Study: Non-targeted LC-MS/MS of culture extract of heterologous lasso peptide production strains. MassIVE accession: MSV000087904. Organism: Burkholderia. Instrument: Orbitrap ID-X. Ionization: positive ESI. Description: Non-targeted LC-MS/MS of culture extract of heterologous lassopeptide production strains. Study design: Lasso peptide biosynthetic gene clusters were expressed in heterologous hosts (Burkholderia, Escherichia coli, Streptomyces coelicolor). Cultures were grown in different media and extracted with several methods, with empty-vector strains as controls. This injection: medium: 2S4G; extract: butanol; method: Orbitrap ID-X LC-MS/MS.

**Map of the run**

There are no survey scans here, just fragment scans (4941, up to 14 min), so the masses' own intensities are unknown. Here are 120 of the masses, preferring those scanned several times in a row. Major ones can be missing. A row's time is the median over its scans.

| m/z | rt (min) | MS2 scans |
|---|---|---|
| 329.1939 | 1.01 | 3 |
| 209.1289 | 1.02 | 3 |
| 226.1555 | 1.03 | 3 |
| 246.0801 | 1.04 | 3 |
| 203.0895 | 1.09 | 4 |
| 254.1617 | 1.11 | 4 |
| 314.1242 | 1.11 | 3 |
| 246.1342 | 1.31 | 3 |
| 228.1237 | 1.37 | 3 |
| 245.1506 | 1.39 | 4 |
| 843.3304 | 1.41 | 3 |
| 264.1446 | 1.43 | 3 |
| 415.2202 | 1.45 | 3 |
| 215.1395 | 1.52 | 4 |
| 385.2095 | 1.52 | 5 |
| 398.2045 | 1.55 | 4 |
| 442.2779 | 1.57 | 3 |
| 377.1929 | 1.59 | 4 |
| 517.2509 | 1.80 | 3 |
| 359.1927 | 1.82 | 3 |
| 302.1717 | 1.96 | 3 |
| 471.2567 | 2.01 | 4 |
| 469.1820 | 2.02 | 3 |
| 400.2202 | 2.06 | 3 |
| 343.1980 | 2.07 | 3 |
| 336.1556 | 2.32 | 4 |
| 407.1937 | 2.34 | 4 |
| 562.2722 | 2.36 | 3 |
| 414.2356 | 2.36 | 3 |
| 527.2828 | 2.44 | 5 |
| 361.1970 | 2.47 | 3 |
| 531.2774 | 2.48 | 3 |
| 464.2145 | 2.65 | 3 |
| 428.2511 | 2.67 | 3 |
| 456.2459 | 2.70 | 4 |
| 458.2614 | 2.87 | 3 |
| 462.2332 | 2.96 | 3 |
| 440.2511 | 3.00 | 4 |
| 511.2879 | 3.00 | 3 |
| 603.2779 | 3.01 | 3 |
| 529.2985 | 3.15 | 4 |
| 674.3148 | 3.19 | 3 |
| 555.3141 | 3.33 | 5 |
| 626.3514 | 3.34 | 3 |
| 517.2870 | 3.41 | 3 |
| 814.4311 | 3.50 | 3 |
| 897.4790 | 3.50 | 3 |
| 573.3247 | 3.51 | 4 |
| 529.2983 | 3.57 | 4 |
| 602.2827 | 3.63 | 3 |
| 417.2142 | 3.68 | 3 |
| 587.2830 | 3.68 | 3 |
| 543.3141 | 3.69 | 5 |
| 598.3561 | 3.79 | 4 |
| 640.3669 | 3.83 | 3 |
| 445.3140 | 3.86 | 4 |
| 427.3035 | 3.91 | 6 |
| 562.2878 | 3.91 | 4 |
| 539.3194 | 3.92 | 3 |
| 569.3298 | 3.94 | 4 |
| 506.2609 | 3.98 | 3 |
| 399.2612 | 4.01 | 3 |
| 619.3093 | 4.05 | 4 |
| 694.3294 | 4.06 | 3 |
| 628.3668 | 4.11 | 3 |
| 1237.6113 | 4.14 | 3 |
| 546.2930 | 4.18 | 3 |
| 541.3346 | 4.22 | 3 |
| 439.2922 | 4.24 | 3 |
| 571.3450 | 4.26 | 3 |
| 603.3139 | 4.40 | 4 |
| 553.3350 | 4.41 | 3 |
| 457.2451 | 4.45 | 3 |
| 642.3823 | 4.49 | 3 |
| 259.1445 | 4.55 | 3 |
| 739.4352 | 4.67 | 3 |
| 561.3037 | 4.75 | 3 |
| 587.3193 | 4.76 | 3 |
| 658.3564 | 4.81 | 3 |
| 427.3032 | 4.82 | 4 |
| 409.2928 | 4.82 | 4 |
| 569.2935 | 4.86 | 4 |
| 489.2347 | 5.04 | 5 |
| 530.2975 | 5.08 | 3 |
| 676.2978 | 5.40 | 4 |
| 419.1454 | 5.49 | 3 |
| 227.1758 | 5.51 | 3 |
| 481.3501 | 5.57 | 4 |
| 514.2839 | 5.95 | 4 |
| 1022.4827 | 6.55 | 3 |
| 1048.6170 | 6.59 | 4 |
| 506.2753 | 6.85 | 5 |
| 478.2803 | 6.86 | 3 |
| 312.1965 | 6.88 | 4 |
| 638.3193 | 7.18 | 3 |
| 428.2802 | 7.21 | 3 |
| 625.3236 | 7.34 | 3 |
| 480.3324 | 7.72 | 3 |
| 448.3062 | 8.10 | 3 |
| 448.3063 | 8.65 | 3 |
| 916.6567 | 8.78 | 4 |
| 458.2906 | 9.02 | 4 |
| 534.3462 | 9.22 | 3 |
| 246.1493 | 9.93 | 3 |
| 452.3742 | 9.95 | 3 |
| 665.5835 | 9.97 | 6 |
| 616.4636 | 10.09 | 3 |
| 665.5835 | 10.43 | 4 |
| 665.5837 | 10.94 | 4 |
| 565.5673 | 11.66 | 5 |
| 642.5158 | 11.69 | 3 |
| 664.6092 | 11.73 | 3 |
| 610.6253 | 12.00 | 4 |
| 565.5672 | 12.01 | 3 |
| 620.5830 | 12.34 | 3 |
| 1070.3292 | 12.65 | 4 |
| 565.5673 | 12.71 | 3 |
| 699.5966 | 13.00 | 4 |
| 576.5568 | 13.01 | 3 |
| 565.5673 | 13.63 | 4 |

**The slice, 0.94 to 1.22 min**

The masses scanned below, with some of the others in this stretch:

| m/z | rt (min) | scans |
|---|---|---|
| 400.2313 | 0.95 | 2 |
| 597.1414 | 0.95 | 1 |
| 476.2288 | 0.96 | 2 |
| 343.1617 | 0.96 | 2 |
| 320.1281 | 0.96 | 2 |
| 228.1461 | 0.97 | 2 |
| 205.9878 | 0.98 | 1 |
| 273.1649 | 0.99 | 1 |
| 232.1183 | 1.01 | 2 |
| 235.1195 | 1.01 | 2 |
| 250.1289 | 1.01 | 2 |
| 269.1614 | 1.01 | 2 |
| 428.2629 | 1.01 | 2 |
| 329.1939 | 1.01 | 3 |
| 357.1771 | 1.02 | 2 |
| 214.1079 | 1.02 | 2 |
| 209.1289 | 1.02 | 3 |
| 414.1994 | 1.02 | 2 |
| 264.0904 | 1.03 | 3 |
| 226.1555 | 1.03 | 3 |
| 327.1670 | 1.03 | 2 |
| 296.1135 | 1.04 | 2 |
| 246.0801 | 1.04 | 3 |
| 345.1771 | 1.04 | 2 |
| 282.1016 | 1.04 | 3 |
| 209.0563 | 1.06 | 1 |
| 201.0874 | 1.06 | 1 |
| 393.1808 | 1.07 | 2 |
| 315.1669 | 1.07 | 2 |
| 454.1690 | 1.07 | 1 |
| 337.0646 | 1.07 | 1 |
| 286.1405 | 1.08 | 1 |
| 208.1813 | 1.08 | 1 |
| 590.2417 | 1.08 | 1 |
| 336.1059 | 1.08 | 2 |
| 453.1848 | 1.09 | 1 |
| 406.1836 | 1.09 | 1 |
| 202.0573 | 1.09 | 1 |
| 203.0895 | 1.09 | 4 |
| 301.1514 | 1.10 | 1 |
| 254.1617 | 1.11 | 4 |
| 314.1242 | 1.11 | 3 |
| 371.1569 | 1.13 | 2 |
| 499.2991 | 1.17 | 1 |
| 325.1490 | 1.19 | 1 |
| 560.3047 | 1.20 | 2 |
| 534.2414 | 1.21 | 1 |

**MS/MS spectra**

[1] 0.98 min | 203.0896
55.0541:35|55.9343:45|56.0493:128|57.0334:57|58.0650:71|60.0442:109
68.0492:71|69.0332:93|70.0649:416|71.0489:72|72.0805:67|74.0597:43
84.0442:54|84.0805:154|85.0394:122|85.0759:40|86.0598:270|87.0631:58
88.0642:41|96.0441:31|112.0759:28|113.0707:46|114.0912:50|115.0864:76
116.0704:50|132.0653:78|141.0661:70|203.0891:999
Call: Low-mass fragments fit 141.0661 C6H9N2O2+, 132.0653 C5H10NO3+, 113.0707 C5H9N2O+, 112.0759 C6H10NO+, 96.0441 C5H6NO+, 86.0598 C4H8NO+, 85.0759 C4H9N2+, 85.0394 C3H5N2O+, 84.0805 C5H10N+, 84.0442 C4H6NO+, 74.0597 C3H8NO+, 72.0805 C4H10N+, 71.0489 C4H7O+, 70.0649 C4H8N+, 69.0332 C4H5O+, 68.0492 C4H6N+, 60.0442 C2H6NO+, 58.0650 C3H8N+, 57.0334 C3H5O+, 56.0493 C3H6N+, 55.0541 C4H7+. Often a marker: 84.0805 (lysine or pipecolate immonium), 70.0649 (proline immonium); isomers are possible.

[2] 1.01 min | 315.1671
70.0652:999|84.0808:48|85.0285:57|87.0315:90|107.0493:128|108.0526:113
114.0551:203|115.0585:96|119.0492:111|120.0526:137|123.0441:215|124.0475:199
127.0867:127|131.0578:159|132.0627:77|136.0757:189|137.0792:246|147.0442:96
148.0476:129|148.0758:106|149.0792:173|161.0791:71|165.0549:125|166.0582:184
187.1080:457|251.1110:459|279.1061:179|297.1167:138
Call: Ion formula probably C13H23N4O5+. This spectrum alone may not be enough to confirm it. Confidence 0.65.
Fragment ions: m/z 70.0652 C4H8N+; m/z 84.0808 C5H10N+; m/z 85.0285 C4H5O2+; m/z 107.0493 C7H7O+; m/z 114.0551 C5H8NO2+; m/z 119.0492 C8H7O+; m/z 123.0441 C7H7O2+; m/z 127.0867 C6H11N2O+; m/z 136.0757 C8H10NO+; m/z 147.0442 C9H7O2+; m/z 148.0758 C9H10NO+; m/z 165.0549 C9H9O3+; m/z 187.1080 C8H15N2O3+

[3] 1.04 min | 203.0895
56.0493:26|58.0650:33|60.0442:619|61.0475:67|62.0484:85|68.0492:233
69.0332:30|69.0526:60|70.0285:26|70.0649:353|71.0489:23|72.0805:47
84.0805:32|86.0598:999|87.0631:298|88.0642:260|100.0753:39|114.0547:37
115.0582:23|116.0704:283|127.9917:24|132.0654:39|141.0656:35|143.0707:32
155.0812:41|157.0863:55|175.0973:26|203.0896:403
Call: Low-mass fragments fit 86.0598 C4H8NO+, 70.0649 C4H8N+, 68.0492 C4H6N+, 60.0442 C2H6NO+. Often a marker: 70.0649 (proline immonium); isomers are possible.

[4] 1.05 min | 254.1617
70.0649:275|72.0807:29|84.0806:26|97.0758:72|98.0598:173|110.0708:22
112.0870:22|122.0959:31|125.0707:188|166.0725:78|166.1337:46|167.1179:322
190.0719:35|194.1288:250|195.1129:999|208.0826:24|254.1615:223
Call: Tentatively Verpacamide A, NC(N)=NCCCC1NC(=O)C2CCCN2C1=O or a related isomer (C11H19N5O2, [M+H]+). Confidence 0.58. Class: Carboxylic acids and derivatives.
Fragment ions: m/z 70.0649 C4H8N+; m/z 97.0758 C5H9N2+; m/z 98.0598 C5H8NO+; m/z 125.0707 C6H9N2O+; m/z 166.0725 C6H8N5O+ loss of C5H12O; m/z 166.1337 C9H16N3+ loss of C2H4N2O2; m/z 167.1179 C9H15N2O+ loss of C2H5N3O; m/z 194.1288 C10H16N3O+ loss of CH4N2O; m/z 195.1129 C10H15N2O2+ loss of CH5N3; m/z 254.1615 precursor

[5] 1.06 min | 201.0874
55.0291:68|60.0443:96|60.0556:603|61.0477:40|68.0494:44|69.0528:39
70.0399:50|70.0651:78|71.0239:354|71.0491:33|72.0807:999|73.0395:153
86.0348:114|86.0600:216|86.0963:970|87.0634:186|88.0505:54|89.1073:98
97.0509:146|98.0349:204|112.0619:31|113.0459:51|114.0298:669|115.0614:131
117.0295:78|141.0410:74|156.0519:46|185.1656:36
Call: Ion formula probably C8H13N2O4+. Another ion of the same compound would help confirm this. Confidence 0.87.
Fragment ions: m/z 55.0291 C2H3N2+; m/z 60.0443 C2H6NO+; m/z 68.0494 C4H6N+; m/z 70.0651 C4H8N+; m/z 71.0239 C2H3N2O+; m/z 72.0807 C4H10N+; m/z 73.0395 C2H5N2O+; m/z 86.0600 C4H8NO+; m/z 86.0963 C5H12N+; m/z 117.0295 C3H5N2O3+ loss of C5H8O

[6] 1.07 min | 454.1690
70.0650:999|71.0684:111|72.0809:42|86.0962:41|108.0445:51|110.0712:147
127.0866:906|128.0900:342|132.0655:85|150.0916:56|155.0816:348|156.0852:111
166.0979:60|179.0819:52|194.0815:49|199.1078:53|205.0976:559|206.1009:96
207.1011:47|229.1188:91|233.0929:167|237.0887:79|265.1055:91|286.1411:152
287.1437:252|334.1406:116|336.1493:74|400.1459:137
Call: Low-mass fragments fit 166.0979 C8H12N3O+, 155.0816 C7H11N2O2+, 150.0916 C9H12NO+, 132.0655 C5H10NO3+, 127.0866 C6H11N2O+, 110.0712 C5H8N3+, 108.0445 C6H6NO+, 70.0650 C4H8N+. Often a marker: 70.0650 (proline immonium); isomers are possible. Candidate ion formulas, none certain: C17H24N7O8+, score 0.08.

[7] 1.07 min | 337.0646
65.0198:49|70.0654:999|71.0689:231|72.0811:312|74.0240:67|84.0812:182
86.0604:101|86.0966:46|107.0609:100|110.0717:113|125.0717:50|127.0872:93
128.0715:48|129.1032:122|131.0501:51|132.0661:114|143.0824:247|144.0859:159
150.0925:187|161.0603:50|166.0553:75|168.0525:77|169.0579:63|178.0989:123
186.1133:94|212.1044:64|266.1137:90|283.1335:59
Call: Low-mass fragments fit 132.0661 C5H10NO3+, 127.0872 C6H11N2O+, 110.0717 C5H8N3+, 107.0609 C6H7N2+, 86.0604 C4H8NO+, 84.0812 C5H10N+, 74.0240 C2H4NO2+, 72.0811 C4H10N+, 70.0654 C4H8N+. Often a marker: 84.0812 (lysine or pipecolate immonium), 70.0654 (proline immonium); isomers are possible.

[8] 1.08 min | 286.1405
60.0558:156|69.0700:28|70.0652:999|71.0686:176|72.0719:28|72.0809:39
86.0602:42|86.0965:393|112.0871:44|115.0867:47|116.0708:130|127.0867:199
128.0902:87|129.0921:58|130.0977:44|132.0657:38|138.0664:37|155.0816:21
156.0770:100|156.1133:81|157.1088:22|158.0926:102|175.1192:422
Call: Ion formula probably C12H20N3O5+. Confidence 0.57. Class: Carboxylic acids and derivatives.
Fragment ions: m/z 70.0652 C4H8N+; m/z 86.0602 C4H8NO+; m/z 86.0965 C5H12N+; m/z 112.0871 C5H10N3+; m/z 115.0867 C5H11N2O+; m/z 116.0708 C5H10NO2+; m/z 127.0867 C6H11N2O+; m/z 130.0977 C5H12N3O+; m/z 156.0770 C6H10N3O2+; m/z 156.1133 C7H14N3O+; m/z 158.0926 C6H12N3O2+
Chance of each structure for C12H19N3O5 [M+H]+: Glycyl-prolyl-hydroxyproline, NCC(=O)N1CCCC1C(=O)N1CC(O)CC1C(=O)O: 0.43; Gly-Pro-Hyp, NCC(=O)N1CCCC1C(=O)N1CCC(O)C1C(=O)O: 0.04; something else: 0.53

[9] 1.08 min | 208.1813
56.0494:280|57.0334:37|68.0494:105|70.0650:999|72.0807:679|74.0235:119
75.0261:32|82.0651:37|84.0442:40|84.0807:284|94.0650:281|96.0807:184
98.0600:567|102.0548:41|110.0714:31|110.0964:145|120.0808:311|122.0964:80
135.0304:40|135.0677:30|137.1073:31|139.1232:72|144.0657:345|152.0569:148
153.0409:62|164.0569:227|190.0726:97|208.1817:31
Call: Composition C12H22N3+; not identified further. Confidence 0.99.
Fragment ions: m/z 56.0494 C3H6N+; m/z 68.0494 C4H6N+; m/z 70.0650 C4H8N+; m/z 72.0807 C4H10N+; m/z 84.0807 C5H10N+; m/z 94.0650 C6H8N+; m/z 96.0807 C6H10N+; m/z 110.0964 C7H12N+ loss of C5H10N2; m/z 120.0808 C8H10N+ loss of C4H12N2; m/z 122.0964 C8H12N+ loss of C4H10N2; m/z 139.1232 C8H15N2+ loss of C4H7N; m/z 208.1817 precursor

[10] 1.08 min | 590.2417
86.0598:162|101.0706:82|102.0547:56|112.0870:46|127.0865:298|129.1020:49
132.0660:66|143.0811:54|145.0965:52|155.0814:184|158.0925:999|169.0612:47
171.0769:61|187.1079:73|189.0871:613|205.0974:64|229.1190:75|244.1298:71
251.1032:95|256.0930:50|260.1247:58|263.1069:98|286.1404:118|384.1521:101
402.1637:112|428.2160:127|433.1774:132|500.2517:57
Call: Low-mass fragments fit 171.0769 C7H11N2O3+, 158.0925 C6H12N3O2+, 155.0814 C7H11N2O2+, 143.0811 C6H11N2O2+, 132.0660 C5H10NO3+, 127.0865 C6H11N2O+, 102.0547 C4H8NO2+, 101.0706 C4H9N2O+, 86.0598 C4H8NO+.

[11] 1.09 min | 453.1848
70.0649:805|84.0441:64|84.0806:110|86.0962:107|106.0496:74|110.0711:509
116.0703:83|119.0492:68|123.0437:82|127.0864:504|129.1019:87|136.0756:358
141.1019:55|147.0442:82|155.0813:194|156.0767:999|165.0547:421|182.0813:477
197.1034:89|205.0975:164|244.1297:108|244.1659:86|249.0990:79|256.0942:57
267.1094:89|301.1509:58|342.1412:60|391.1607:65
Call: Ion formula probably C16H29N4O11+. Another ion of the same compound would help confirm this. Confidence 0.53.
Fragment ions: m/z 70.0649 C4H8N+; m/z 84.0441 C4H6NO+; m/z 84.0806 C5H10N+; m/z 86.0962 C5H12N+; m/z 106.0496 C3H8NO3+; m/z 110.0711 C5H8N3+; m/z 116.0703 C5H10NO2+; m/z 119.0492 C8H7O+; m/z 123.0437 C7H7O2+; m/z 127.0864 C6H11N2O+; m/z 129.1019 C6H13N2O+; m/z 136.0756 C8H10NO+; m/z 141.1019 C7H13N2O+; m/z 147.0442 C9H7O2+; m/z 155.0813 C7H11N2O2+; m/z 156.0767 C6H10N3O2+; m/z 165.0547 C9H9O3+; m/z 182.0813 C9H12NO3+; m/z 197.1034 C8H13N4O2+; m/z 205.0975 C11H13N2O2+; m/z 244.1297 C10H18N3O4+; m/z 244.1659 C11H22N3O3+; m/z 249.0990 C11H13N4O3+; m/z 301.1509 C12H21N4O5+

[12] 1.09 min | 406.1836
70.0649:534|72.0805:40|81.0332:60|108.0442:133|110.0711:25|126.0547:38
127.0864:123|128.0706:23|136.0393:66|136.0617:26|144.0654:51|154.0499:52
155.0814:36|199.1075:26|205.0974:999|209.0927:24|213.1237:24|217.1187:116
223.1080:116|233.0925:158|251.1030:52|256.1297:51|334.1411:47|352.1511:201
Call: Precursor loses 3 H2O to 352.1511. Low-mass fragments fit 154.0499 C7H8NO3+, 144.0654 C6H10NO3+, 127.0864 C6H11N2O+, 108.0442 C6H6NO+, 81.0332 C5H5O+, 70.0649 C4H8N+. Often a marker: 70.0649 (proline immonium); isomers are possible. Candidate ion formulas, none certain: C17H24N7O5+, score 0.14.

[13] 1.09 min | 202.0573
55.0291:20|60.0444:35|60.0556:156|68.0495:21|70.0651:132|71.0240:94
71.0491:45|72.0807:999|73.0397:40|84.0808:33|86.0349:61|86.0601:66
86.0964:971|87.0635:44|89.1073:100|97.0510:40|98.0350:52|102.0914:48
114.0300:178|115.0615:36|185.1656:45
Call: Low-mass fragments fit 98.0350 C3H4N3O+, 86.0601 C4H8NO+, 71.0240 C2H3N2O+, 70.0651 C4H8N+.

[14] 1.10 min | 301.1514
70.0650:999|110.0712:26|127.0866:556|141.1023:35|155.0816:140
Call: Likely formula C12H20N4O5 ([M+H]+, ion C12H21N4O5+). Confidence 1.00.
Fragment ions: m/z 70.0650 C4H8N+; m/z 127.0866 C6H11N2O+; m/z 155.0816 C7H11N2O2+
Chance of each structure for C12H20N4O5 [M+H]+: CC(NC(=O)C1CCCN1C(=O)CN)C(=O)NCC(=O)O (in silico): 0.14; something else: 0.86

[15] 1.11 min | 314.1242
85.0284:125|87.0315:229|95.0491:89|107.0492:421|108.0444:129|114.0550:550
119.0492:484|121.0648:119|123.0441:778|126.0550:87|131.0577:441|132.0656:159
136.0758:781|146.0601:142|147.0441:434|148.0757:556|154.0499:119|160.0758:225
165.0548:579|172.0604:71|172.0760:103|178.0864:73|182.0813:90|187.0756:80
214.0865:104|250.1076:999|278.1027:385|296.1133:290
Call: Likely formula C14H19NO7 ([M+H]+, ion C14H20NO7+). Confidence 0.98. Class: Carboxylic acids and derivatives.
Fragment ions: m/z 85.0284 C4H5O2+; m/z 95.0491 C6H7O+; m/z 107.0492 C7H7O+; m/z 108.0444 C6H6NO+; m/z 114.0550 C5H8NO2+; m/z 119.0492 C8H7O+; m/z 121.0648 C8H9O+; m/z 123.0441 C7H7O2+; m/z 126.0550 C6H8NO2+; m/z 132.0656 C5H10NO3+; m/z 136.0758 C8H10NO+; m/z 146.0601 C9H8NO+; m/z 147.0441 C9H7O2+; m/z 148.0757 C9H10NO+; m/z 154.0499 C7H8NO3+; m/z 160.0758 C10H10NO+; m/z 165.0548 C9H9O3+; m/z 172.0604 C7H10NO4+; m/z 172.0760 C11H10NO+; m/z 178.0864 C10H12NO2+; m/z 182.0813 C9H12NO3+; m/z 187.0756 C12H11O2+; m/z 214.0865 C13H12NO2+; m/z 250.1076 C13H16NO4+ loss of CH2O2 + H2O; m/z 278.1027 C14H16NO5+ loss of 2 H2O; m/z 296.1133 C14H18NO6+ loss of H2O
Chance of each structure for C14H19NO7 [M+H]+: O=C(O)C(Cc1ccc(O)cc1)NCC1(O)OCC(O)C1O (in silico): 0.14; O=C(O)C(Cc1ccc(O)cc1)NCC(=O)C(O)C(O)CO (in silico): 0.07; something else: 0.79

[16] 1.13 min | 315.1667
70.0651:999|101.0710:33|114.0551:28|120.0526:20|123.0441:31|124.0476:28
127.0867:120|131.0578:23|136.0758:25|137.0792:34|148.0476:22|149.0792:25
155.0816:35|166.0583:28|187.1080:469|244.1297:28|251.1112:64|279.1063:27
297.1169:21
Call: Likely formula C13H22N4O5 ([M+H]+, ion C13H23N4O5+). Confidence 0.97. Class: Polypeptides.
Fragment ions: m/z 70.0651 C4H8N+; m/z 127.0867 C6H11N2O+; m/z 187.1080 C8H15N2O3+
Chance of each structure for C13H22N4O5 [M+H]+: CC(N)C(=O)NCC(=O)N1CCCC1C(=O)NC(C)C(=O)O (in silico): 0.21; something else: 0.79

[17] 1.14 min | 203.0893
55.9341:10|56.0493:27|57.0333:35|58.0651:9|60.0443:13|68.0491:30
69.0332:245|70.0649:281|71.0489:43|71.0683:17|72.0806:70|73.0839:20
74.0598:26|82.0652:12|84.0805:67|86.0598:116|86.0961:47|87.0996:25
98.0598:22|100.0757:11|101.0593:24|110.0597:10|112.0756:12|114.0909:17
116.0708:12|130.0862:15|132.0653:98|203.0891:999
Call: Low-mass fragments fit 132.0653 C5H10NO3+, 130.0862 C6H12NO2+, 98.0598 C5H8NO+, 86.0598 C4H8NO+, 84.0805 C5H10N+, 74.0598 C3H8NO+, 72.0806 C4H10N+, 71.0489 C4H7O+, 70.0649 C4H8N+, 69.0332 C4H5O+, 68.0491 C4H6N+, 57.0333 C3H5O+, 56.0493 C3H6N+. Often a marker: 84.0805 (lysine or pipecolate immonium), 70.0649 (proline immonium); isomers are possible.

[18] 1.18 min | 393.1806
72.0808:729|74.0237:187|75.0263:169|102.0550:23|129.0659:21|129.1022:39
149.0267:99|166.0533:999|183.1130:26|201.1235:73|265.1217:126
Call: Ion formula probably C15H29N4O6S+. Confidence 0.85.
Fragment ions: m/z 72.0808 C4H10N+; m/z 74.0237 C2H4NO2+; m/z 75.0263 C3H7S+; m/z 149.0267 C5H9O3S+; m/z 166.0533 C5H12NO3S+; m/z 201.1235 C9H17N2O3+; m/z 265.1217 C10H21N2O4S+

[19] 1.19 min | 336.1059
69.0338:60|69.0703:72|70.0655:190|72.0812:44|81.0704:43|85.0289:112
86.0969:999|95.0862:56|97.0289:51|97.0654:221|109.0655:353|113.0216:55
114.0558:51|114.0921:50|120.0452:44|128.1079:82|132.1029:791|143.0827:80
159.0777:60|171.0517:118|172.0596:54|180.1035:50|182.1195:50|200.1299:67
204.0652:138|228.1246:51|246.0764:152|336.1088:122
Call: Elutes with scan 15, and the two masses fit one molecule, C14H19NO7, as [M+H]+ there and [M+Na]+ here. So this ion is probably C14H19NNaO7+.
Fragment ions: m/z 69.0338 C4H5O+; m/z 69.0703 C5H9+; m/z 70.0655 C4H8N+; m/z 72.0812 C4H10N+; m/z 81.0704 C6H9+; m/z 85.0289 C4H5O2+; m/z 86.0969 C5H12N+; m/z 95.0862 C7H11+; m/z 97.0289 C5H5O2+; m/z 97.0654 C6H9O+; m/z 109.0655 C7H9O+; m/z 113.0216 C3H6NaO3+; m/z 114.0558 C5H8NO2+; m/z 114.0921 C6H12NO+; m/z 120.0452 C7H6NO+; m/z 128.1079 C7H14NO+; m/z 132.1029 C6H14NO2+; m/z 159.0777 C9H12NaO+; m/z 172.0596 C7H10NO4+; m/z 204.0652 C11H10NO3+; m/z 246.0764 C13H12NO4+; m/z 336.1088 precursor

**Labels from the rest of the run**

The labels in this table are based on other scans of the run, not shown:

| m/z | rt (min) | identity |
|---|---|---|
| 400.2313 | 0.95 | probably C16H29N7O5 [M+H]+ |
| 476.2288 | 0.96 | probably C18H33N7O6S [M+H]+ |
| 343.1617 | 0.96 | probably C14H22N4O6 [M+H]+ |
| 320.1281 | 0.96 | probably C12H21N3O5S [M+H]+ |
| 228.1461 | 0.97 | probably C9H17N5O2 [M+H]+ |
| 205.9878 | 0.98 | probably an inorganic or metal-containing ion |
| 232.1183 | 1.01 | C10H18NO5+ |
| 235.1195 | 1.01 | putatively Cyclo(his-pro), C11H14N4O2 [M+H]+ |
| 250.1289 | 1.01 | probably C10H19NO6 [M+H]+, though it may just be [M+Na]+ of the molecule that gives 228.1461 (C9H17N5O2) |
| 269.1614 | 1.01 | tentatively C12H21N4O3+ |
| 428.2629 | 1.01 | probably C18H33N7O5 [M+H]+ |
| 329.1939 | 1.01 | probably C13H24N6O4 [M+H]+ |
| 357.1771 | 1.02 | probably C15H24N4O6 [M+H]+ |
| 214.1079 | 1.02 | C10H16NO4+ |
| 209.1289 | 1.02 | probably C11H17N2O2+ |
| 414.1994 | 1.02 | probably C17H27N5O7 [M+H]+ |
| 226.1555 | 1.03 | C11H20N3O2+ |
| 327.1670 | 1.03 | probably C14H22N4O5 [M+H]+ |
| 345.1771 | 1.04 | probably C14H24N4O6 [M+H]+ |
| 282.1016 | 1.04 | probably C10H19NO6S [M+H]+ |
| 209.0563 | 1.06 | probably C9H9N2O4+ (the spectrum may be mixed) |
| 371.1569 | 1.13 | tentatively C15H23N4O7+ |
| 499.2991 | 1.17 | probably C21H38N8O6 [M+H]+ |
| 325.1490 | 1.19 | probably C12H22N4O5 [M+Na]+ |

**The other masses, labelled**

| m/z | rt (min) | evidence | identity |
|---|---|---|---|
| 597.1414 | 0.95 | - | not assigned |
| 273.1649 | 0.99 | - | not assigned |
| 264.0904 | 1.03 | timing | probably [M+H-H2O]+ of the molecule that gives 282.1016 (C10H19NO6S) |
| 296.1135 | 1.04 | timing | probably [M+H-H2O]+ of the molecule that gives 314.1242 (C14H19NO7) |
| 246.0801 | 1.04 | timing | probably [M+H-2H2O]+ of the molecule that gives 282.1016 (C10H19NO6S) |
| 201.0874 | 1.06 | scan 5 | tentatively C8H13N2O4+ |
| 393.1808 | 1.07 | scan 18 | tentatively C15H29N4O6S+ |
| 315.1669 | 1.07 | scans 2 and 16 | probably C13H22N4O5 [M+H]+ |
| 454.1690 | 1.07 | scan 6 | not assigned |
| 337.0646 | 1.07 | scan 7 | not assigned |
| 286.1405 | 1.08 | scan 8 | tentatively C12H20N3O5+ |
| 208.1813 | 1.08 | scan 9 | C12H22N3+ |
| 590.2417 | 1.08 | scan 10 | not assigned |
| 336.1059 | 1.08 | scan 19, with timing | probably [M+Na]+ of the molecule that gives 314.1242 (C14H19NO7) |
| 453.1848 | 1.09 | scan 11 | tentatively C16H29N4O11+ |
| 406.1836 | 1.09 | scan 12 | not assigned |
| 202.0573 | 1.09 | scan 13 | not assigned |
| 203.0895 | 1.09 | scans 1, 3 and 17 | not assigned |
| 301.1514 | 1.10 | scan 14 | probably C12H20N4O5 [M+H]+ |
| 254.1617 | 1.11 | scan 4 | tentatively Verpacamide A or an isomer, C11H19N5O2 [M+H]+ |
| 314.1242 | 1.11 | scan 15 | probably C14H19NO7 [M+H]+ |
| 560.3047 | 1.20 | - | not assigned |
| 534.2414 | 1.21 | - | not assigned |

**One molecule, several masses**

- At 1.04 min, 3 masses probably come from one molecule, C10H19NO6S: 282.1016 [M+H]+, 264.0904 [M+H-H2O]+ and 246.0801 [M+H-2H2O]+.
- At 1.11 min, 3 masses probably come from one molecule, C14H19NO7: 314.1242 [M+H]+, 336.1059 [M+Na]+ and 296.1135 [M+H-H2O]+.